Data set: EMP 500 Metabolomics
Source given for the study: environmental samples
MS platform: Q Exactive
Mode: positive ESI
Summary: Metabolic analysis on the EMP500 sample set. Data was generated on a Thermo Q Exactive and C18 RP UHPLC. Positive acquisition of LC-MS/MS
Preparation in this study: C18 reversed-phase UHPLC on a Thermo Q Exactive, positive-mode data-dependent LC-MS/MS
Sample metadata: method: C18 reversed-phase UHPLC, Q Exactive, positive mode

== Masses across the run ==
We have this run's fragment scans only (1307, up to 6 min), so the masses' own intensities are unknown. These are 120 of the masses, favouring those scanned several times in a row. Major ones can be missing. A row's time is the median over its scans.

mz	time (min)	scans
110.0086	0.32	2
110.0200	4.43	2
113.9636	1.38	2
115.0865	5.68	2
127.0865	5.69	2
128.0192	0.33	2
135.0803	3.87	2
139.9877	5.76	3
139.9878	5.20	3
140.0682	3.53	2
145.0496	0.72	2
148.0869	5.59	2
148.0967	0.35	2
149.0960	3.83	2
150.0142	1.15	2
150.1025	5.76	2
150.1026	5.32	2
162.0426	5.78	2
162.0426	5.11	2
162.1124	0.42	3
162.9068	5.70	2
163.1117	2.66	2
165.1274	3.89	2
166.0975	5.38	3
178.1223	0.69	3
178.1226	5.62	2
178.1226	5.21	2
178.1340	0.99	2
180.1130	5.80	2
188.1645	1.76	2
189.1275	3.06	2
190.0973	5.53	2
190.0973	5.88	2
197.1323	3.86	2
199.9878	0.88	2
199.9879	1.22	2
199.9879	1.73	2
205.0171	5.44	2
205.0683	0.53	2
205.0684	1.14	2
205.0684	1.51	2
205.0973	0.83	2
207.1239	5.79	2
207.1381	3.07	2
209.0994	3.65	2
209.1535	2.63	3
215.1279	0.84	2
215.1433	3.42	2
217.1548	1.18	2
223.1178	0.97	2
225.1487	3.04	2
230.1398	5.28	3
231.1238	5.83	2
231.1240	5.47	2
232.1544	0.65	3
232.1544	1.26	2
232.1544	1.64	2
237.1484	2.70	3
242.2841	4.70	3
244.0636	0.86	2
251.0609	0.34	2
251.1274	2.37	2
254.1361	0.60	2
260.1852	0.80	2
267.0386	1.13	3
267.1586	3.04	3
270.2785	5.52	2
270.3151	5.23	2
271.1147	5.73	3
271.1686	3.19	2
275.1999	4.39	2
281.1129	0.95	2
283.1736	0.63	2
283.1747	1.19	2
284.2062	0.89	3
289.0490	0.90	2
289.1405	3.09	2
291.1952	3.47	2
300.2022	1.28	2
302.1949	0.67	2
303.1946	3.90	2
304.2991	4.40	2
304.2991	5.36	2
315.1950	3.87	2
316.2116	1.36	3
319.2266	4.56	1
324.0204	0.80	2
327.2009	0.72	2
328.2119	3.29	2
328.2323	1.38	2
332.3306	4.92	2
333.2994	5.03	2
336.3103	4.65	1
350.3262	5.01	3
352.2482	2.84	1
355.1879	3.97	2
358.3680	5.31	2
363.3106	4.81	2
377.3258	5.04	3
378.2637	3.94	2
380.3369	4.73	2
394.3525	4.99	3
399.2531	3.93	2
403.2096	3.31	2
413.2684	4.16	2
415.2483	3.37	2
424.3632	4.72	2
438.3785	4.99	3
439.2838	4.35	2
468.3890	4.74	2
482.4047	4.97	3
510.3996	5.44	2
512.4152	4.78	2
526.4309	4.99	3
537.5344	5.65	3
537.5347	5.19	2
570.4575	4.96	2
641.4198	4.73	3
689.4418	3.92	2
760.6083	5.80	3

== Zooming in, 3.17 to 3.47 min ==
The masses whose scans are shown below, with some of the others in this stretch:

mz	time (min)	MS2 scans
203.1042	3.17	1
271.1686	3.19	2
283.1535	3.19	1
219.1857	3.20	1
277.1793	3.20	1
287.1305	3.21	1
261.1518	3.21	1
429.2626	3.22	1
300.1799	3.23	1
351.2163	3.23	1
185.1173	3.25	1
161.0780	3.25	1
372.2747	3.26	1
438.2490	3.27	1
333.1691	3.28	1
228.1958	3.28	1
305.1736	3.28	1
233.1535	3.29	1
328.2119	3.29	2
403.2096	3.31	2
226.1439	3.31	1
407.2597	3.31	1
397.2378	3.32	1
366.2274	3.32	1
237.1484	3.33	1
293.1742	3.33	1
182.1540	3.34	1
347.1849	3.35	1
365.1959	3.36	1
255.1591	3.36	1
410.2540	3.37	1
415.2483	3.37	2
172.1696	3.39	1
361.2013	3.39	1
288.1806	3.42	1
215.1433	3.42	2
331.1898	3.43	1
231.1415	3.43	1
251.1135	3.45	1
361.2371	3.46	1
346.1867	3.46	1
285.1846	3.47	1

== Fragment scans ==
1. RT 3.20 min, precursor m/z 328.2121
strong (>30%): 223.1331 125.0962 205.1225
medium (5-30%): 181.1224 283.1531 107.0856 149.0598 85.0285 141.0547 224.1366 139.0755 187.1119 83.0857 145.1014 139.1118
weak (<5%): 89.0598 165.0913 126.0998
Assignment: Ion C17H30NO5+, likely [M+NH4]+ of C17H26O5; structure open.
Peak assignments: 83.0857: C6H11+; 85.0285: C4H5O2+; 107.0856: C8H11+; 125.0962: C8H13O+; 139.0755: C8H11O2+; 139.1118: C9H15O+; 141.0547: C7H9O3+; 145.1014: C11H13+; 149.0598: C9H9O2+; 181.1224: C11H17O2+; 223.1331: C13H19O3+; 283.1531: C15H23O5+ loss of C2H7N

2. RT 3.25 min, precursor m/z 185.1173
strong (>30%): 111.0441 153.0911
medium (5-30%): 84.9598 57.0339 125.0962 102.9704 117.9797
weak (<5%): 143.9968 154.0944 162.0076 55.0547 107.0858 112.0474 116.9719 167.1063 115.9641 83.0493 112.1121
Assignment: Ion C10H17O3+, likely [M+H]+ of C10H16O3; structure open.
Peak assignments: 57.0339: C3H5O+; 111.0441: C6H7O2+ loss of C4H10O; 125.0962: C8H13O+ loss of C2H4O2; 153.0911: C9H13O2+ loss of CH4O

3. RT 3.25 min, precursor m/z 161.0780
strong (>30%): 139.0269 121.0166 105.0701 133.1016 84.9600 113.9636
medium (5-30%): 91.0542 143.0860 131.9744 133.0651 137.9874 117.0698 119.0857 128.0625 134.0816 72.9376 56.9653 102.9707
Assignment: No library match. Formula: undetermined.

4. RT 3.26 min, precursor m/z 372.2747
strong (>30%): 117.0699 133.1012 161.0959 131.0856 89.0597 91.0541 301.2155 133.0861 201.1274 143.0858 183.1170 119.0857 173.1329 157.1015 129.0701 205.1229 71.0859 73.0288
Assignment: Ion C20H38NO5+, likely [M+NH4]+ of C20H34O5; structure open.
Peak assignments: 71.0859: C5H11+; 73.0288: C3H5O2+; 91.0541: C7H7+; 117.0699: C9H9+; 119.0857: C9H11+; 129.0701: C10H9+; 131.0856: C10H11+; 133.1012: C10H13+; 143.0858: C11H11+; 157.1015: C12H13+; 161.0959: C11H13O+; 173.1329: C13H17+; 183.1170: C14H15+; 201.1274: C14H17O+; 301.2155: C20H29O2+
Chance of each structure for C20H34O5 [M+NH4]+: 13,14-dihydro-15-keto-PGF2alpha (LMFA03010027), CCCCCC(=O)CCC1C(O)CC(O)C1CC=CCCCC(=O)O (0.35); other (0.65)

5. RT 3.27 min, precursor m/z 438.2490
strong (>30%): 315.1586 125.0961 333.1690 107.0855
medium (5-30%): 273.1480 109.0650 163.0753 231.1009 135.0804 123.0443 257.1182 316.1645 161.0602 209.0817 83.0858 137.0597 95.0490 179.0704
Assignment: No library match. Formula: undetermined. Fragments with one fitting formula: 135.0804 C9H11O+, 125.0961 C8H13O+, 123.0443 C7H7O2+, 109.0650 C7H9O+, 107.0855 C8H11+, 83.0858 C6H11+.

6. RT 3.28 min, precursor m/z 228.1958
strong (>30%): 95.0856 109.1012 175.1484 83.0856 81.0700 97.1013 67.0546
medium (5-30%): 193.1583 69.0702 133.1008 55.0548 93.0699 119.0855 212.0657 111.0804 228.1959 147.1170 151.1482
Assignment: Ion formula C13H26NO2+; adduct and structure open. Likely class: Fatty Acyls.
Peak assignments: 55.0548: C4H7+; 67.0546: C5H7+; 69.0702: C5H9+; 81.0700: C6H9+; 83.0856: C6H11+; 93.0699: C7H9+; 95.0856: C7H11+; 97.1013: C7H13+; 109.1012: C8H13+; 111.0804: C7H11O+; 119.0855: C9H11+; 133.1008: C10H13+; 147.1170: C11H15+; 151.1482: C11H19+ loss of C2H7NO2; 175.1484: C13H19+ loss of 2 H2O + NH3; 193.1583: C13H21O+ loss of H2O + NH3; 228.1959: C13H26NO2+ precursor

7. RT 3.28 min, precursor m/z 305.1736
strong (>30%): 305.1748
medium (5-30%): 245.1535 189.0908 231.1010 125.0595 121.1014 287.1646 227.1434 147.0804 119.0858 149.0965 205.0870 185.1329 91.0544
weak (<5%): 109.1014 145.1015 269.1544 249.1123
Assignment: Tentative composition C18H25O4+.
Peak assignments: 91.0544: C7H7+; 109.1014: C8H13+; 119.0858: C9H11+; 121.1014: C9H13+; 125.0595: C7H9O2+; 145.1015: C11H13+; 147.0804: C10H11O+; 149.0965: C10H13O+; 185.1329: C14H17+; 189.0908: C12H13O2+; 205.0870: C12H13O3+; 227.1434: C16H19O+ loss of C2H6O3; 231.1010: C14H15O3+ loss of C4H10O; 245.1535: C16H21O2+ loss of C2H4O2; 249.1123: C14H17O4+ loss of C4H8; 269.1544: C18H21O2+ loss of 2 H2O; 287.1646: C18H23O3+ loss of H2O; 305.1748: C18H25O4+ precursor

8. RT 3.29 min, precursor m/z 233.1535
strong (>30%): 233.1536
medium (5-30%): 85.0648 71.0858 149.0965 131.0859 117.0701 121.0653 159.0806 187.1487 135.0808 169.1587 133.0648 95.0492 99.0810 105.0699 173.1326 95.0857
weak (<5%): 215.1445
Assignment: Ion formula C15H21O2+; adduct and structure open.
Peak assignments: 71.0858: C5H11+; 85.0648: C5H9O+; 95.0492: C6H7O+; 95.0857: C7H11+; 99.0810: C6H11O+; 105.0699: C8H9+; 117.0701: C9H9+; 121.0653: C8H9O+; 131.0859: C10H11+; 133.0648: C9H9O+; 135.0808: C9H11O+ loss of C6H10O; 149.0965: C10H13O+ loss of C5H8O; 159.0806: C11H11O+ loss of C4H10O; 173.1326: C13H17+ loss of C2H4O2; 187.1487: C14H19+ loss of CH2O2; 233.1536: C15H21O2+ precursor

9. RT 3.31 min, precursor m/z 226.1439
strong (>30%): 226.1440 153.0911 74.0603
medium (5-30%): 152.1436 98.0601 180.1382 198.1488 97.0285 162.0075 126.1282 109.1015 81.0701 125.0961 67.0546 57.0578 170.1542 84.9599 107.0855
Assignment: Ion C12H20NO3+, likely [M+H]+ of C12H19NO3; structure open.
Peak assignments: 67.0546: C5H7+; 74.0603: C3H8NO+; 81.0701: C6H9+; 97.0285: C5H5O2+; 98.0601: C5H8NO+; 107.0855: C8H11+; 109.1015: C8H13+; 125.0961: C8H13O+; 126.1282: C8H16N+; 152.1436: C10H18N+ loss of C2H2O3; 153.0911: C9H13O2+ loss of C3H7NO; 170.1542: C10H20NO+ loss of C2O2; 180.1382: C11H18NO+ loss of CH2O2; 198.1488: C11H20NO2+ loss of CO; 226.1440: C12H20NO3+ precursor

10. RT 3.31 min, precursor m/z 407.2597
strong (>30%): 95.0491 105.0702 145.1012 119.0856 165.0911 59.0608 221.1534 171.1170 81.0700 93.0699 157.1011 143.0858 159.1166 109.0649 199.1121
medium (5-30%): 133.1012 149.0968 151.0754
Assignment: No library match. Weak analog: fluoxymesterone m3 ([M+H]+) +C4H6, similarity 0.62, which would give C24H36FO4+. Candidate ion formulas, none certain: C27H35O3+ 0.19. Fragments with one fitting formula: 171.1170 C13H15+, 159.1166 C12H15+, 157.1011 C12H13+, 149.0968 C10H13O+, 145.1012 C11H13+, 143.0858 C11H11+, 133.1012 C10H13+, 119.0856 C9H11+, 109.0649 C7H9O+, 105.0702 C8H9+, 95.0491 C6H7O+, 93.0699 C7H9+, 81.0700 C6H9+, 59.0608 C2H7N2+.

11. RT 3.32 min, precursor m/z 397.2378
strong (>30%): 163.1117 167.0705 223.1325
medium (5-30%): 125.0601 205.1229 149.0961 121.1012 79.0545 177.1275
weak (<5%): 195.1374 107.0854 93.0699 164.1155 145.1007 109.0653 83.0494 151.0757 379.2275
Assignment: Tentative composition C25H33O4+. Another ion of the same compound would help confirm this.
Peak assignments: 79.0545: C6H7+; 107.0854: C8H11+; 121.1012: C9H13+; 125.0601: C7H9O2+; 149.0961: C10H13O+; 163.1117: C11H15O+; 167.0705: C9H11O3+; 177.1275: C12H17O+; 195.1374: C12H19O2+; 205.1229: C13H17O2+; 223.1325: C13H19O3+

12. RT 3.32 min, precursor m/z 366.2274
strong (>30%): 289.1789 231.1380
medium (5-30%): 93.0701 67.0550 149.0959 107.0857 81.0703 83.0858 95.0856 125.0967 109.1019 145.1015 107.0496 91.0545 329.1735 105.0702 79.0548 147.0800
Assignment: [M+NH4]+ of C20H28O5, probably CCC=CCC1C(=O)C=CC1(CCCCC1CCC(=O)O1)OC(C)=O.
Peak assignments: 67.0550: C5H7+; 79.0548: C6H7+; 81.0703: C6H9+; 83.0858: C6H11+; 91.0545: C7H7+; 93.0701: C7H9+; 95.0856: C7H11+; 105.0702: C8H9+; 107.0496: C7H7O+; 107.0857: C8H11+; 109.1019: C8H13+; 125.0967: C8H13O+; 145.1015: C11H13+; 147.0800: C10H11O+; 149.0959: C10H13O+; 231.1380: C15H19O2+; 289.1789: C18H25O3+ (piece *C1(CCCCC2CCC(=O)O2)C=CC(=O)C1CC=CCC)
Chance of each structure for C20H28O5 [M+NH4]+: CCC=CCC1C(=O)C=CC1(CCCCC1CCC(=O)O1)OC(C)=O (0.84); other (0.16)

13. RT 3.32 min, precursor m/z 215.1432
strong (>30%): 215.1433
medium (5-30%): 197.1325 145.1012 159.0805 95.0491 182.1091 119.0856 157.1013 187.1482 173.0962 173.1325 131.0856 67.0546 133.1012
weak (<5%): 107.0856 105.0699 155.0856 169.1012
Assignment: Ion formula C15H19O+; adduct and structure open.
Peak assignments: 67.0546: C5H7+; 95.0491: C6H7O+; 105.0699: C8H9+; 107.0856: C8H11+; 119.0856: C9H11+ loss of C6H8O; 131.0856: C10H11+ loss of C5H8O; 133.1012: C10H13+ loss of C5H6O; 145.1012: C11H13+ loss of C4H6O; 155.0856: C12H11+ loss of C3H8O; 157.1013: C12H13+ loss of C3H6O; 159.0805: C11H11O+ loss of C4H8; 169.1012: C13H13+ loss of C2H6O; 173.0962: C12H13O+ loss of C3H6; 173.1325: C13H17+ loss of C2H2O; 182.1091: C14H14+•; 187.1482: C14H19+ loss of CO; 197.1325: C15H17+ loss of H2O; 215.1433: C15H19O+ precursor

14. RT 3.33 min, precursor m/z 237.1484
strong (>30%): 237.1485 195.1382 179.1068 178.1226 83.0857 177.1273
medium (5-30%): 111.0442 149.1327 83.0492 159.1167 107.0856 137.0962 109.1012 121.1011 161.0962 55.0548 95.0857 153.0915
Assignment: Tentative composition C14H21O3+.
Peak assignments: 55.0548: C4H7+; 83.0492: C5H7O+; 83.0857: C6H11+; 95.0857: C7H11+; 107.0856: C8H11+; 109.1012: C8H13+; 111.0442: C6H7O2+; 121.1011: C9H13+; 137.0962: C9H13O+; 149.1327: C11H17+ loss of C3H4O3; 153.0915: C9H13O2+ loss of C5H8O; 159.1167: C12H15+ loss of C2H6O3; 161.0962: C11H13O+ loss of C3H8O2; 177.1273: C12H17O+ loss of C2H4O2; 179.1068: C11H15O2+ loss of C3H6O; 195.1382: C12H19O2+ loss of C2H2O; 237.1485: C14H21O3+ precursor

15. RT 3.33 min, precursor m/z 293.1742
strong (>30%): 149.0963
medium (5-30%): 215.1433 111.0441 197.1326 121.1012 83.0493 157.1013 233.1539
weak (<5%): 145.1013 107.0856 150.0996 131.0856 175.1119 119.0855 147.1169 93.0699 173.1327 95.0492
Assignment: Ion formula C17H25O4+; adduct and structure open.
Peak assignments: 83.0493: C5H7O+; 107.0856: C8H11+; 111.0441: C6H7O2+; 121.1012: C9H13+; 145.1013: C11H13+; 149.0963: C10H13O+; 157.1013: C12H13+; 197.1326: C15H17+; 215.1433: C15H19O+ loss of C2H6O3; 233.1539: C15H21O2+ loss of C2H4O2

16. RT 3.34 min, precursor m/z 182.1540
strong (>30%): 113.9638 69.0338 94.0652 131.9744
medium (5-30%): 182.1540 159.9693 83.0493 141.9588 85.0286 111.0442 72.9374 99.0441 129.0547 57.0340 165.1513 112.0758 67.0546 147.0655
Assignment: Tentative composition C11H20NO+. Much of the strong signal is not assigned to this ion.

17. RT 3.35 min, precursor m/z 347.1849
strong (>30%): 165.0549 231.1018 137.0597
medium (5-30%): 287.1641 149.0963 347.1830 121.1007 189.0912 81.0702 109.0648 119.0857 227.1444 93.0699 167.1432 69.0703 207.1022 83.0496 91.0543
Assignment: Ion formula C20H27O5+; adduct and structure open.
Peak assignments: 69.0703: C5H9+; 81.0702: C6H9+; 83.0496: C5H7O+; 91.0543: C7H7+; 93.0699: C7H9+; 109.0648: C7H9O+; 119.0857: C9H11+; 121.1007: C9H13+; 137.0597: C8H9O2+; 149.0963: C10H13O+; 165.0549: C9H9O3+; 167.1432: C11H19O+; 189.0912: C12H13O2+; 207.1022: C12H15O3+; 231.1018: C14H15O3+; 287.1641: C18H23O3+ loss of C2H4O2; 347.1830: C20H27O5+ precursor
Chance of each structure for C20H26O5 [M+H]+: COC(=O)c1ccc2c(c1)CC1(O2)C(C)CCC(OC(C)=O)C1(C)C (0.05); miliusate, CC(=O)OC1C=CC(=O)C2(CC(=O)OC2C=C(C)CCC=C(C)C)C1 (0.05); other (0.90)

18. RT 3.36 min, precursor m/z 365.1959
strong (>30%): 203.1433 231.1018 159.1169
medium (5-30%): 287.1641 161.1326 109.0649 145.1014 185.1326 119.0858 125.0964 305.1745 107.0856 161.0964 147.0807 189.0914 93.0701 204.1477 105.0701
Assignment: Ion formula C20H29O6+; adduct and structure open.
Peak assignments: 93.0701: C7H9+; 105.0701: C8H9+; 107.0856: C8H11+; 109.0649: C7H9O+; 119.0858: C9H11+; 125.0964: C8H13O+; 145.1014: C11H13+; 147.0807: C10H11O+; 159.1169: C12H15+; 161.0964: C11H13O+; 161.1326: C12H17+; 185.1326: C14H17+; 189.0914: C12H13O2+; 203.1433: C14H19O+; 231.1018: C14H15O3+; 287.1641: C18H23O3+ loss of C2H6O3; 305.1745: C18H25O4+ loss of C2H4O2

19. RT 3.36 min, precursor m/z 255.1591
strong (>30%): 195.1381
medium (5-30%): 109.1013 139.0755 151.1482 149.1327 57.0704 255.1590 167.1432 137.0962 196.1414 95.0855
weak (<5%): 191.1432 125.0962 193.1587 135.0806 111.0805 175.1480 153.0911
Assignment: Ion formula C14H23O4+; adduct and structure open.
Peak assignments: 57.0704: C4H9+; 95.0855: C7H11+; 109.1013: C8H13+; 137.0962: C9H13O+; 139.0755: C8H11O2+; 149.1327: C11H17+; 151.1482: C11H19+; 167.1432: C11H19O+ loss of C3H4O3; 195.1381: C12H19O2+ loss of C2H4O2; 255.1590: C14H23O4+ precursor

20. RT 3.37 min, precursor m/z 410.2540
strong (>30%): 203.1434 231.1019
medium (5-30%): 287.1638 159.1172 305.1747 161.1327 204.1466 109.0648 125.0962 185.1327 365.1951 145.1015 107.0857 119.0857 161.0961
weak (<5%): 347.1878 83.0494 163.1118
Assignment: Tentative composition C22H36NO6+.
Peak assignments: 107.0857: C8H11+; 109.0648: C7H9O+; 119.0857: C9H11+; 125.0962: C8H13O+; 145.1015: C11H13+; 159.1172: C12H15+; 161.0961: C11H13O+; 161.1327: C12H17+; 185.1327: C14H17+; 203.1434: C14H19O+; 305.1747: C18H25O4+; 365.1951: C20H29O6+ loss of C2H7N

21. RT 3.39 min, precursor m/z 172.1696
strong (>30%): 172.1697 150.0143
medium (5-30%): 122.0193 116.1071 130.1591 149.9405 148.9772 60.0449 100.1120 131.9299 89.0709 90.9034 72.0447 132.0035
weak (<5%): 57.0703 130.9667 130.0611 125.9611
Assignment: Ion C10H22NO+, likely [M+H]+ of C10H21NO; structure open.

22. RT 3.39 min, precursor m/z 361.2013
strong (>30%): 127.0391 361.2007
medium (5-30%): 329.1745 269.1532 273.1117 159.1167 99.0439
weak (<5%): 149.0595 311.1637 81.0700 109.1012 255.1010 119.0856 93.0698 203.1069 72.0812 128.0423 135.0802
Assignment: Ion formula C21H29O5+; adduct and structure open.
Peak assignments: 81.0700: C6H9+; 99.0439: C5H7O2+; 127.0391: C6H7O3+; 149.0595: C9H9O2+; 159.1167: C12H15+; 269.1532: C18H21O2+ loss of C3H8O3; 273.1117: C16H17O4+ loss of C5H12O; 311.1637: C20H23O3+; 329.1745: C20H25O4+ loss of CH4O; 361.2007: C21H29O5+ precursor

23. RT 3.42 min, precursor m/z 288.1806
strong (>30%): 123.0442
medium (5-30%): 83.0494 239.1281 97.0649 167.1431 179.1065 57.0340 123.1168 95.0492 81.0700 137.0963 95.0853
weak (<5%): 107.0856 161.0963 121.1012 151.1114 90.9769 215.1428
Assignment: Ion C14H26NO5+, likely [M+NH4]+ of C14H22O5; structure open.
Peak assignments: 57.0340: C3H5O+; 81.0700: C6H9+; 83.0494: C5H7O+; 95.0492: C6H7O+; 95.0853: C7H11+; 97.0649: C6H9O+; 123.0442: C7H7O2+; 123.1168: C9H15+; 137.0963: C9H13O+; 167.1431: C11H19O+; 179.1065: C11H15O2+; 239.1281: C13H19O4+

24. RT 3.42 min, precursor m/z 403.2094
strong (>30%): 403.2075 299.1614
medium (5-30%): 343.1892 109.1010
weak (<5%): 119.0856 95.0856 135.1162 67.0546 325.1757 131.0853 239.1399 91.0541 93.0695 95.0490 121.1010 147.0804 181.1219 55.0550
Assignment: Ion formula C21H32NaO6+; adduct and structure open.
Peak assignments: 55.0550: C4H7+; 67.0546: C5H7+; 91.0541: C7H7+; 93.0695: C7H9+; 95.0490: C6H7O+; 95.0856: C7H11+; 109.1010: C8H13+; 119.0856: C9H11+; 121.1010: C9H13+; 131.0853: C10H11+; 135.1162: C10H15+; 147.0804: C10H11O+; 181.1219: C11H17O2+; 239.1399: C15H20NaO+; 299.1614: C17H24NaO3+; 343.1892: C19H28NaO4+ loss of C2H4O2; 403.2075: C21H32NaO6+ precursor

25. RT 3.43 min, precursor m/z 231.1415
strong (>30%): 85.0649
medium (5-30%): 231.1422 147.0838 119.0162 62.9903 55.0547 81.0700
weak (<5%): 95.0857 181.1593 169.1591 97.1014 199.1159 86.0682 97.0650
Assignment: Tentative composition C12H23O2S+.
Peak assignments: 55.0547: C4H7+; 62.9903: CH3OS+; 81.0700: C6H9+; 85.0649: C5H9O+; 95.0857: C7H11+; 119.0162: C4H7O2S+; 147.0838: C7H15OS+ loss of C5H8O; 231.1422: C12H23O2S+ precursor

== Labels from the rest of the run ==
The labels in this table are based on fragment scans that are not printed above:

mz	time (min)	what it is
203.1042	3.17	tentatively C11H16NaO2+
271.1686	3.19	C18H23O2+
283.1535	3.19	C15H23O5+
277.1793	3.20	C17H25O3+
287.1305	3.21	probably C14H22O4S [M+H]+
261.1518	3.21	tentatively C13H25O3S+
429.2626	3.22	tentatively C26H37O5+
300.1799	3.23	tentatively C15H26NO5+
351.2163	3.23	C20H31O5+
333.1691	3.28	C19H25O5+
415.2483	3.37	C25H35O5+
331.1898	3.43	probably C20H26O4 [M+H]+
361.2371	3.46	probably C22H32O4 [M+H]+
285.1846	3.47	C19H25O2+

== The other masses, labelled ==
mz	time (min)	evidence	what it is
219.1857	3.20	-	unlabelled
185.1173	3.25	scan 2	probably C10H16O3 [M+H]+
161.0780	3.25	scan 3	unlabelled
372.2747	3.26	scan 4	probably C20H34O5 [M+NH4]+
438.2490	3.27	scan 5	unlabelled
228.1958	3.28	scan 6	C13H26NO2+
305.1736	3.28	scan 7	tentatively C18H25O4+
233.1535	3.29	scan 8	C15H21O2+
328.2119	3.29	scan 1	probably C17H26O5 [M+NH4]+
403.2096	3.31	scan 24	C21H32NaO6+
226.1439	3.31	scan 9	probably C12H19NO3 [M+H]+
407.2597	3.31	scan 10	unlabelled
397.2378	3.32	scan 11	tentatively C25H33O4+
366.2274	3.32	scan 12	likely CCC=CCC1C(=O)C=CC1(CCCCC1CCC(=O)O1)OC(C)=O, C20H28O5 [M+NH4]+
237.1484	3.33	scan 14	tentatively C14H21O3+
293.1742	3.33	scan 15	C17H25O4+
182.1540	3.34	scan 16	tentatively C11H20NO+ (the spectrum may be mixed)
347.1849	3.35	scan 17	C20H27O5+
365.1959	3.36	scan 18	C20H29O6+
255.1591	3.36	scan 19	C14H23O4+
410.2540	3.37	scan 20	tentatively C22H36NO6+
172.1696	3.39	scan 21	probably C10H21NO [M+H]+
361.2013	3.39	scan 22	C21H29O5+
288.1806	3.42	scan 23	probably C14H22O5 [M+NH4]+
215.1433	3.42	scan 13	C15H19O+
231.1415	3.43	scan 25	tentatively C12H23O2S+
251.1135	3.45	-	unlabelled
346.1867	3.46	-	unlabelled